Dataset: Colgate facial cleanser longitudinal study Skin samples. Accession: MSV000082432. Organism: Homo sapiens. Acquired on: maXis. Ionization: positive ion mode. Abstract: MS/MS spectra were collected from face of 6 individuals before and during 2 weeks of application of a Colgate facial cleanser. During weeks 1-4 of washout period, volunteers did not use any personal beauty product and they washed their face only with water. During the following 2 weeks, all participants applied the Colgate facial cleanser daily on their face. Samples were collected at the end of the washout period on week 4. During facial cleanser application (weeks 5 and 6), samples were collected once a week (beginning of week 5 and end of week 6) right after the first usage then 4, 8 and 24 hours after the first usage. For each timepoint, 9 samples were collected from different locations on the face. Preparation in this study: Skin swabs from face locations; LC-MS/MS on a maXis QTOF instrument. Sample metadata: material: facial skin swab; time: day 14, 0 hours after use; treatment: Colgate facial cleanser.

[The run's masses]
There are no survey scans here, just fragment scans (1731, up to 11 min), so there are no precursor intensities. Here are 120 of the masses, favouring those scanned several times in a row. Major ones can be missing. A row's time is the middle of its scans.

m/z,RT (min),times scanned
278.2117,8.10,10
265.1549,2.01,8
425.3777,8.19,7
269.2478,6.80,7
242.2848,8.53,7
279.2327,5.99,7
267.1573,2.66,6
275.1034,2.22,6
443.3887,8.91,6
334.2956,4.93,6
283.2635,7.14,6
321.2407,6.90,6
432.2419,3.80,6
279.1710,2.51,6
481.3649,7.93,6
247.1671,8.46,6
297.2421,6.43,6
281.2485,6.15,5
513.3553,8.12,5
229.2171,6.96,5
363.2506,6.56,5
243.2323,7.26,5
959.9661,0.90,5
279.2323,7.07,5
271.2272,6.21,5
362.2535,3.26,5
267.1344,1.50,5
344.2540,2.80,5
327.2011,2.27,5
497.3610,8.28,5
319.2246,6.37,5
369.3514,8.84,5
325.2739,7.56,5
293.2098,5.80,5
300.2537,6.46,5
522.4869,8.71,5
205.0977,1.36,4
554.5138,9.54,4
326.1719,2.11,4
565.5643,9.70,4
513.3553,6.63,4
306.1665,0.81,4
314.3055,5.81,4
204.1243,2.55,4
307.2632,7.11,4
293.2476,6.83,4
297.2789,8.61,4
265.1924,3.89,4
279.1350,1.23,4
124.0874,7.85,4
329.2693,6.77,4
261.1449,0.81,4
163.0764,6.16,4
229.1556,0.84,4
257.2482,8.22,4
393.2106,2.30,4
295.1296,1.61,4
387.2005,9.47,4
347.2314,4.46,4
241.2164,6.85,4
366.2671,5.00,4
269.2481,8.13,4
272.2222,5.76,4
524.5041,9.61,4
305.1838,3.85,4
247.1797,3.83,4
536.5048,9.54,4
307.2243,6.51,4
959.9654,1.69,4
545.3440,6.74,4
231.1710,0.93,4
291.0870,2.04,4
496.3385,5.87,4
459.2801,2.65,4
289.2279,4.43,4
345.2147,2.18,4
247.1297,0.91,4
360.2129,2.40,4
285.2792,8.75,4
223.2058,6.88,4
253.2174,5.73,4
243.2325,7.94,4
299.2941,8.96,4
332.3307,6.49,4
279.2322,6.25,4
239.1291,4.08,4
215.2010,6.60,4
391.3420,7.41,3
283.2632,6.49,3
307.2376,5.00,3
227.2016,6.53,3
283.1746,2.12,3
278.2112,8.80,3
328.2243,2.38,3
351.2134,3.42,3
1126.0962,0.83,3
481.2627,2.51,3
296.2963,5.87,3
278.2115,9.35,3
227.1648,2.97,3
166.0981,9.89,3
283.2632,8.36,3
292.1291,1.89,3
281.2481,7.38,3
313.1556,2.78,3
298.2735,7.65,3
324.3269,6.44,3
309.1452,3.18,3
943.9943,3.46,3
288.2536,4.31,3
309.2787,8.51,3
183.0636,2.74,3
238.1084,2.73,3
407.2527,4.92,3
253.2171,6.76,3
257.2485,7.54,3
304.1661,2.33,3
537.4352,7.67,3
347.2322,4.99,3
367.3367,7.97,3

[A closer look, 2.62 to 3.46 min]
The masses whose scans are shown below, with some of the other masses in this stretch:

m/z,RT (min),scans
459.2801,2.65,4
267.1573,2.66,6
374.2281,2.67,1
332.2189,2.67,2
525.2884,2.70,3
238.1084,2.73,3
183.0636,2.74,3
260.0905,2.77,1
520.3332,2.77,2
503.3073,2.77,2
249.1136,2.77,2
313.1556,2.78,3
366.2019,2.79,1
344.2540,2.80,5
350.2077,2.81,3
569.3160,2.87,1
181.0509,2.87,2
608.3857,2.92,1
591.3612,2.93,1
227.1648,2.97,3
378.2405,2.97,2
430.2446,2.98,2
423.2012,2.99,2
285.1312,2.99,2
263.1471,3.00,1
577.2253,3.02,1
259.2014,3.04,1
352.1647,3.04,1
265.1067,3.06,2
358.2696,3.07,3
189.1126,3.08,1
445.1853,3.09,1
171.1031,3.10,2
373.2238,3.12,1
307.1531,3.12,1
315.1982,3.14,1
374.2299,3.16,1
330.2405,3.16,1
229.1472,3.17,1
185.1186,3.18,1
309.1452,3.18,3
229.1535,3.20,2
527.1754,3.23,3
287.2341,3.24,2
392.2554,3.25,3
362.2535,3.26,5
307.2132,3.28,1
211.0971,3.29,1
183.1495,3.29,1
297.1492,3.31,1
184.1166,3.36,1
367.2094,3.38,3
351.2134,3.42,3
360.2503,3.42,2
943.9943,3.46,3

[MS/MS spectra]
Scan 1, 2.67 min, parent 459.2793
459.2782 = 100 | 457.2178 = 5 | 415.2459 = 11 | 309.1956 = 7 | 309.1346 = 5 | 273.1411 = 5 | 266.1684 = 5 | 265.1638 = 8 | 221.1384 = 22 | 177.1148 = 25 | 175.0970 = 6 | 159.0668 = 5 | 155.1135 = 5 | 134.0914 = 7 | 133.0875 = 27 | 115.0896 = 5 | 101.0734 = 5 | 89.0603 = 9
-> Composition C20H43O11+; not identified further.

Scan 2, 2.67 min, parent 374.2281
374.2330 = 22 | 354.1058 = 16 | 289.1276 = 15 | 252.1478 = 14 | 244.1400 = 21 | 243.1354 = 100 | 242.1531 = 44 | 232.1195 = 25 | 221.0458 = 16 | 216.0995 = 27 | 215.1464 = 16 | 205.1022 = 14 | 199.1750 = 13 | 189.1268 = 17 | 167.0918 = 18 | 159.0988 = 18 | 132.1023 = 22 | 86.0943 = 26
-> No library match. Formula candidates: C17H32N3O6+ 0.39.

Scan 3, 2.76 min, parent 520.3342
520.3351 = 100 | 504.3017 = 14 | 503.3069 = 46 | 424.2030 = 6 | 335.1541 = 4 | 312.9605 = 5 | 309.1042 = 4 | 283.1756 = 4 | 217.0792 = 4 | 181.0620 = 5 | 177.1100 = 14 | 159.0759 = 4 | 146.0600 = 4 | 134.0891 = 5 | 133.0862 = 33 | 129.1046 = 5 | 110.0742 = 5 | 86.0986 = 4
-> Composition C22H50NO12+; not identified further. A better scan would help confirm this. Confidence 0.98.

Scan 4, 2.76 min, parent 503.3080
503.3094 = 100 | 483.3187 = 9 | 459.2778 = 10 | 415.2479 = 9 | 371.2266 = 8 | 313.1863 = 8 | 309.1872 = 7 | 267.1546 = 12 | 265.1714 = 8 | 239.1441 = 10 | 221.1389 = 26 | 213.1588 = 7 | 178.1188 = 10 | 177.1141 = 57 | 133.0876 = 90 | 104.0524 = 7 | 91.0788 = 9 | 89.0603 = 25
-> Fragment formulas: 459.2778 C20H43O11+, 239.1441 C17H19O+, 221.1389 C10H21O5+, 89.0603 C4H9O2+. Composition C22H47O12+; not identified further.

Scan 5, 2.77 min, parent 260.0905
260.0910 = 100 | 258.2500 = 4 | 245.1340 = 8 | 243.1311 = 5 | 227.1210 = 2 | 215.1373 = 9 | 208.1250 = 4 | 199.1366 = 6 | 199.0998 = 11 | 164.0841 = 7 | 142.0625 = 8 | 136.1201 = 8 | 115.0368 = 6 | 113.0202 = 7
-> Best ion formula, uncertain: C12H15NNaO4+. A better scan would help confirm this.

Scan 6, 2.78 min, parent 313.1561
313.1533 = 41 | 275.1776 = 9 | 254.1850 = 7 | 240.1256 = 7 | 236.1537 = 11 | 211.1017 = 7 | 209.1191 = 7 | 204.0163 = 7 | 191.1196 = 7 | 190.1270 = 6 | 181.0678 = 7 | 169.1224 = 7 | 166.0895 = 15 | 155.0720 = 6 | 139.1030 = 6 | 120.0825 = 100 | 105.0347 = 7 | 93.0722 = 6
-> Best ion formula, uncertain: C18H21N2O3+. Some main peaks are unassigned, so the spectrum may be mixed.

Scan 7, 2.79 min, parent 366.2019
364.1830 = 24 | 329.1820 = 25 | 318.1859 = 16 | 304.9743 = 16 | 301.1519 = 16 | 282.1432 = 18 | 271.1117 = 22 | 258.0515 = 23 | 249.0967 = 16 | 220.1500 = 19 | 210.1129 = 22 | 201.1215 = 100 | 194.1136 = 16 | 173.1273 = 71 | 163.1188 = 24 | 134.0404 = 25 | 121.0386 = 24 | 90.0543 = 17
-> Peaks explained: 201.1215 C9H17N2O3+, 173.1273 C8H17N2O2+. Best ion formula, uncertain: C18H28N3O5+. Confidence 0.73.
Chance of each structure for C18H27N3O5 [M+H]+: Ser-Leu-Phe, CC(C)CC(NC(=O)C(N)CO)C(=O)NC(Cc1ccccc1)C(=O)O, p=0.15; Leu-Ser-Phe, CC(C)CC(N)C(=O)NC(CO)C(=O)NC(Cc1ccccc1)C(=O)O, p=0.11; Ser-Ile-Phe, CCC(C)C(NC(=O)C(N)CO)C(=O)NC(Cc1ccccc1)C(=O)O, p=0.08; Thr-Val-Phe, CC(C)C(NC(=O)C(N)C(C)O)C(=O)NC(Cc1ccccc1)C(=O)O, p=0.05; something else, p=0.61

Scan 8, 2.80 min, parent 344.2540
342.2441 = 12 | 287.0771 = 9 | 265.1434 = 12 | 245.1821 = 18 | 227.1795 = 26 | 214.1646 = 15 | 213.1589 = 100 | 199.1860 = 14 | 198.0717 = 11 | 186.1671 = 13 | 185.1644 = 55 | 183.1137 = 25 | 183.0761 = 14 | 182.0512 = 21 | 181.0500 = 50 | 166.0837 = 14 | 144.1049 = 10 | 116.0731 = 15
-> Assigned ions: 213.1589 C11H21N2O2+, 185.1644 C10H21N2O+, 183.1137 C9H15N2O2+, 181.0500 C9H9O4+. Best ion formula, uncertain: C17H34N3O4+. Confidence 0.63.
Chance of each structure for C17H33N3O4 [M+H]+: Val-Ile-Leu, CCC(C)C(NC(=O)C(N)C(C)C)C(=O)NC(CC(C)C)C(=O)O, p=0.04; Val-Ile-Ile, CCC(C)C(NC(=O)C(NC(=O)C(N)C(C)C)C(C)CC)C(=O)O, p=0.04; Val-Leu-Ile, CCC(C)C(NC(=O)C(CC(C)C)NC(=O)C(N)C(C)C)C(=O)O, p=0.04; Val-Leu-Leu, CC(C)CC(NC(=O)C(CC(C)C)NC(=O)C(N)C(C)C)C(=O)O, p=0.04; Leu-Val-Leu, CC(C)CC(N)C(=O)NC(C(=O)NC(CC(C)C)C(=O)O)C(C)C, p=0.03; something else, p=0.81

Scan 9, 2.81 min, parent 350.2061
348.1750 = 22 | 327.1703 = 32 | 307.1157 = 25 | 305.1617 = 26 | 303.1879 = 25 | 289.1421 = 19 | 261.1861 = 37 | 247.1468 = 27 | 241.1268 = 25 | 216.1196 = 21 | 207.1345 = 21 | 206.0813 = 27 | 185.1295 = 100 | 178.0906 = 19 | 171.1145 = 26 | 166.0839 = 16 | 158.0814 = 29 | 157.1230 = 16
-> Composition C18H28N3O4+; not identified further. A better scan would help confirm this.

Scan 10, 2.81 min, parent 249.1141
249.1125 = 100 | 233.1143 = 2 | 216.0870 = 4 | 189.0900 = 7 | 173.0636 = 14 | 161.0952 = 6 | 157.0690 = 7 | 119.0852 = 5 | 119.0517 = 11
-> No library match. Formula candidates: C11H21O4S+ 0.61. If right, neutral C11H20O4S, [M+H]+. Low-mass fragments fit 119.0852 C9H11+.

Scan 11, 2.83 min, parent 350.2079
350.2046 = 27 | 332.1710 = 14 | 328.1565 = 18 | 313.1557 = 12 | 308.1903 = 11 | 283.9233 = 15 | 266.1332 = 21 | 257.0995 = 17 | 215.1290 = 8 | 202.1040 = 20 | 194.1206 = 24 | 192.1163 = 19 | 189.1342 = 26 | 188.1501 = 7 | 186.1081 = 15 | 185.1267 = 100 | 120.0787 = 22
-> Composition C18H28N3O4+; not identified further. A better scan would help confirm this.

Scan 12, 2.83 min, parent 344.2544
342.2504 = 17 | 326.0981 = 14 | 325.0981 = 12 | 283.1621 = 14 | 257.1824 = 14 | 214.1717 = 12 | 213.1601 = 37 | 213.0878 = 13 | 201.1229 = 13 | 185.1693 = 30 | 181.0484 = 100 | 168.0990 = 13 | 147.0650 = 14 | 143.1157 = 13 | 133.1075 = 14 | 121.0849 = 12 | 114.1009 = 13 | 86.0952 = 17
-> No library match. No confident formula. Low-mass fragments fit 121.0849 C5H13O3+, 86.0952 C5H12N+.

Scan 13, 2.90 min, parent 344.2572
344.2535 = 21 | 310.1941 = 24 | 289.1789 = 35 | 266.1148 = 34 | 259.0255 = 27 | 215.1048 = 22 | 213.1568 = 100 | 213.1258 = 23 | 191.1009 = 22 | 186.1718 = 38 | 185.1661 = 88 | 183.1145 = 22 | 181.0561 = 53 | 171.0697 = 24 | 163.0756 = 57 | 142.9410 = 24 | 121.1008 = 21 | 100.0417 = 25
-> Best ion formula, uncertain: C22H34NO2+. Some main peaks are unassigned, so the spectrum may be mixed.

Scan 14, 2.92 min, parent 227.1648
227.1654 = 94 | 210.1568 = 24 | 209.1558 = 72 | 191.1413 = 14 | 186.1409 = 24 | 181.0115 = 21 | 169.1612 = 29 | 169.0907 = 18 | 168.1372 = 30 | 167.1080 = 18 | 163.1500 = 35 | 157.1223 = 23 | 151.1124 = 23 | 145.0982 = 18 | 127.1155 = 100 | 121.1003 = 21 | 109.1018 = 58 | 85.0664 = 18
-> Composition C13H23O3+; not identified further. A better scan would help confirm this.

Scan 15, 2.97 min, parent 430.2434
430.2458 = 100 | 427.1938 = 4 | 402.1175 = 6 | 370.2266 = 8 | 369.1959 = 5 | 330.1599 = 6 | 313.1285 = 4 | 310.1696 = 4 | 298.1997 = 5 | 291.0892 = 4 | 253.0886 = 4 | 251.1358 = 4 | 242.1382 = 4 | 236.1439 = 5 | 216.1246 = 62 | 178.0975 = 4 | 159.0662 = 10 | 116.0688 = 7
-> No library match. No confident formula.

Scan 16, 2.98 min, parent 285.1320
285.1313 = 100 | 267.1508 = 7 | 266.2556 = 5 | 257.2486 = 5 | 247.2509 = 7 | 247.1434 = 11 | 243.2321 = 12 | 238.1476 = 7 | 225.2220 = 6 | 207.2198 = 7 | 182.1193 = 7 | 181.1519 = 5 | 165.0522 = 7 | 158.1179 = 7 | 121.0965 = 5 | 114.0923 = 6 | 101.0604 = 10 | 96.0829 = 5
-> Best ion formula, uncertain: C12H22NaO6+. This ion alone may not settle the call.

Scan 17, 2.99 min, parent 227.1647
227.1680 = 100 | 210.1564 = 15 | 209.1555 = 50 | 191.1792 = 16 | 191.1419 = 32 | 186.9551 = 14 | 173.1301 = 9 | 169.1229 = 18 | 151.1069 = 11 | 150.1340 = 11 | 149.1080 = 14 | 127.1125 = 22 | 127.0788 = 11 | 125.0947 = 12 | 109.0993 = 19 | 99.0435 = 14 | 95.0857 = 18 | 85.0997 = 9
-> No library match. No confident formula. Mass differences fit H2O to 209.1555. Low-mass fragments fit 169.1229 C10H17O2+, 127.1125 C8H15O+, 95.0857 C7H11+.

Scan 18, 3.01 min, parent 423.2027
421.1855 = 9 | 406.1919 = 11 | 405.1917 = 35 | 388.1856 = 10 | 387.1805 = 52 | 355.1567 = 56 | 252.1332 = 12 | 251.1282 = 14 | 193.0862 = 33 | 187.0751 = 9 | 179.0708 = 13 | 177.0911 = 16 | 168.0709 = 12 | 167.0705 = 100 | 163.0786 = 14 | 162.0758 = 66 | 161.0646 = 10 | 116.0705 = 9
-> Fragments: 387.1805 C22H27O6+, 167.0705 C9H11O3+. Best ion formula, uncertain: C22H31O8+. Confidence 0.58.
Chance of each structure for C22H30O8 [M+H]+: 5,5'-Dimethoxysecoisolariciresinol, COc1cc(CC(CO)C(CO)Cc2cc(OC)c(O)c(OC)c2)cc(OC)c1O, p=0.30; 1,4-bis(3,4,5-trimethoxyphenyl)butane-1,4-diol, COc1cc(C(O)CCC(O)c2cc(OC)c(OC)c(OC)c2)cc(OC)c1OC, p=0.04; something else, p=0.66

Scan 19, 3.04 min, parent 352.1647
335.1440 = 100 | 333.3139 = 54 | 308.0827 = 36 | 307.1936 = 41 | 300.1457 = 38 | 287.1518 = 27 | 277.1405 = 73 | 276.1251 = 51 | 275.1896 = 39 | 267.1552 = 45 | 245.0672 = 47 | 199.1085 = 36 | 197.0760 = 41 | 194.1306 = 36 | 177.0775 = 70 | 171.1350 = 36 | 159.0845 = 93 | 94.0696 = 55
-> Best ion formula, uncertain: C20H22N3O3+.

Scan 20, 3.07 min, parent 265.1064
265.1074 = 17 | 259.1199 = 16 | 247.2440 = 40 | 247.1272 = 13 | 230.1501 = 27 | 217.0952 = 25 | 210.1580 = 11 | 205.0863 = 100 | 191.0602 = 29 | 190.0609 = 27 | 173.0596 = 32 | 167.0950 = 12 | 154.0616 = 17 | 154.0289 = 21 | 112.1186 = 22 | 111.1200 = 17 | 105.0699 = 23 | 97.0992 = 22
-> Best ion formula, uncertain: C14H17O5+.

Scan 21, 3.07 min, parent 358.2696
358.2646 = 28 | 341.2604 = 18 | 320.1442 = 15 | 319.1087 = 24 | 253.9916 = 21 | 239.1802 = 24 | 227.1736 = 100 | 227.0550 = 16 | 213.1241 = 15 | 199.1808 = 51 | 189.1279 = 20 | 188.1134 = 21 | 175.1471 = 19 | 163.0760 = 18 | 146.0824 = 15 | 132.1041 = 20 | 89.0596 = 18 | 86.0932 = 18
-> Best ion formula, uncertain: C18H36N3O4+.

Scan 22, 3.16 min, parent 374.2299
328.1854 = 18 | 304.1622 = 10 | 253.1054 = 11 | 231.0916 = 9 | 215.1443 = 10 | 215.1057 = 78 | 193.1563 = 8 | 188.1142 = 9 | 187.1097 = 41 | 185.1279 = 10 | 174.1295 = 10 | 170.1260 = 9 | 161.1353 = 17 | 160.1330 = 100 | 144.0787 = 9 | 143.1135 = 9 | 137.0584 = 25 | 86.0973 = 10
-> Best ion formula, uncertain: C17H32N3O6+. A better scan would help confirm this. Confidence 0.77.

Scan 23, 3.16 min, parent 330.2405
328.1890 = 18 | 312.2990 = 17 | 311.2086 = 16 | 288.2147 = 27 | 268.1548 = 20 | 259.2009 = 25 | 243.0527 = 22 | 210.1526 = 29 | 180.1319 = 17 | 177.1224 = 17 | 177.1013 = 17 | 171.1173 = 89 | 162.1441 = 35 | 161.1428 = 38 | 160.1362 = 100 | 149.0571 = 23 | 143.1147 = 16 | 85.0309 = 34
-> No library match. No confident formula. Low-mass fragments fit 171.1173 C13H15+.

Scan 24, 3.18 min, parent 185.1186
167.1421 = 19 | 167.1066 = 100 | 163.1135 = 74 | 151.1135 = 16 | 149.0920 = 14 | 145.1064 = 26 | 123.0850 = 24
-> Best ion formula, uncertain: C10H17O3+. A better scan would help confirm this.

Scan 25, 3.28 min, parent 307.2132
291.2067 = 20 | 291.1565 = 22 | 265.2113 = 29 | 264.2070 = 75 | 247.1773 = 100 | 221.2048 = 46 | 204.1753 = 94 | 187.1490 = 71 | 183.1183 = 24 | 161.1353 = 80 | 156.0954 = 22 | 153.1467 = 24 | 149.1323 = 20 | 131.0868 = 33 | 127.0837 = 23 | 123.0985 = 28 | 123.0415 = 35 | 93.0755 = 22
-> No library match. No confident formula. Mass differences fit HNCO to 264.2070. Low-mass fragments fit 149.1323 C11H17+.

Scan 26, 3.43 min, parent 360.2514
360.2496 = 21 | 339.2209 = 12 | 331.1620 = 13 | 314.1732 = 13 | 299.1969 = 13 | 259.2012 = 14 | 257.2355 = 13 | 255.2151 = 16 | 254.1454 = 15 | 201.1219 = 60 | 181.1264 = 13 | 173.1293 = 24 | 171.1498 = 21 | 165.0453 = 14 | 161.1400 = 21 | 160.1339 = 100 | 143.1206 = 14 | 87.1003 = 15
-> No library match. No confident formula. Low-mass fragments fit 171.1498 C9H19N2O+, 160.1339 C8H18NO2+.

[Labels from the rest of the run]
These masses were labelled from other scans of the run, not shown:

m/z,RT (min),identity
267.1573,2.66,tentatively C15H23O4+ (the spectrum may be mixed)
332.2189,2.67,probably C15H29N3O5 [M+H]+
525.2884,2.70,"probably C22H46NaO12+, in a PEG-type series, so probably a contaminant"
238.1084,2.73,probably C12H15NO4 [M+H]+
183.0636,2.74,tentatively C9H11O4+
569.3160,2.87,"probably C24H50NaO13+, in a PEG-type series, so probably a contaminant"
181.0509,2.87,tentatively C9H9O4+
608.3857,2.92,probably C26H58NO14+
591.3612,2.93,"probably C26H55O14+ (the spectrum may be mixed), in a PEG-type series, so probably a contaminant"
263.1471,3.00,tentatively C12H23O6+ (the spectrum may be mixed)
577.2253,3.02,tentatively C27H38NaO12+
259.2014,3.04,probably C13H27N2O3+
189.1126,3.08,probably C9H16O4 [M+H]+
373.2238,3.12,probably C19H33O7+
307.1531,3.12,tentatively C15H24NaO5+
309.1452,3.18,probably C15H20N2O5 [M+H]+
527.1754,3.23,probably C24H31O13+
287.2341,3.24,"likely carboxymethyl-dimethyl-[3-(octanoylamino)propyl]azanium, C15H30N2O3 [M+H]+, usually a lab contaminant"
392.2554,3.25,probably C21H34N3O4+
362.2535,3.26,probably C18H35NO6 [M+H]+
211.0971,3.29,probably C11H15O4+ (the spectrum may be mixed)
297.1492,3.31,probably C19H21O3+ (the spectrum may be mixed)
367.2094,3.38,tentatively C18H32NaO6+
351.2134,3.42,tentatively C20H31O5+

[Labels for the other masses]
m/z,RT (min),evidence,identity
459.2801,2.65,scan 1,"probably C20H43O11+, in a PEG-type series, so probably a contaminant"
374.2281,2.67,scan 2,unknown
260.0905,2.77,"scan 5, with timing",probably [M+Na]+ of the molecule that gives 238.1084 (C12H15NO4)
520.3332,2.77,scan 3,probably C22H50NO12+
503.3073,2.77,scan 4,"probably C22H47O12+, in a PEG-type series, so probably a contaminant"
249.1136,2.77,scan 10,unknown
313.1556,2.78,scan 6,tentatively C18H21N2O3+ (the spectrum may be mixed)
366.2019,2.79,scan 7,tentatively C18H28N3O5+
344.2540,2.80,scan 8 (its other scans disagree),tentatively C17H34N3O4+
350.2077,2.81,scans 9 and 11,probably C18H28N3O4+
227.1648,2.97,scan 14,probably C13H23O3+
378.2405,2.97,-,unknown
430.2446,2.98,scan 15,unknown
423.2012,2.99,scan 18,tentatively C22H31O8+
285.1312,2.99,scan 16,tentatively C12H22NaO6+
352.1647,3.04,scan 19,tentatively C20H22N3O3+
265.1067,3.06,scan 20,tentatively C14H17O5+
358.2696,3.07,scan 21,tentatively C18H36N3O4+
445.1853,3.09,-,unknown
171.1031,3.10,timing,probably [M+H-H2O]+ of the molecule that gives 189.1126 (C9H16O4)
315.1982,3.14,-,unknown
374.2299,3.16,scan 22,tentatively C17H32N3O6+
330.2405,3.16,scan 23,unknown
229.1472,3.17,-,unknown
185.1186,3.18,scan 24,tentatively C10H17O3+
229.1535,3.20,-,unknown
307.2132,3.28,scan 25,unknown
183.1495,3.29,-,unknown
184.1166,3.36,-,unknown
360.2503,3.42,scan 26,unknown
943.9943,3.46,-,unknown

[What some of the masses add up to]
- At 2.73 min, 2 masses probably come from one molecule, C12H15NO4: 238.1084 [M+H]+ and 260.0905 [M+Na]+.
- At 3.08 min, 2 masses probably come from one molecule, C9H16O4: 189.1126 [M+H]+ and 171.1031 [M+H-H2O]+.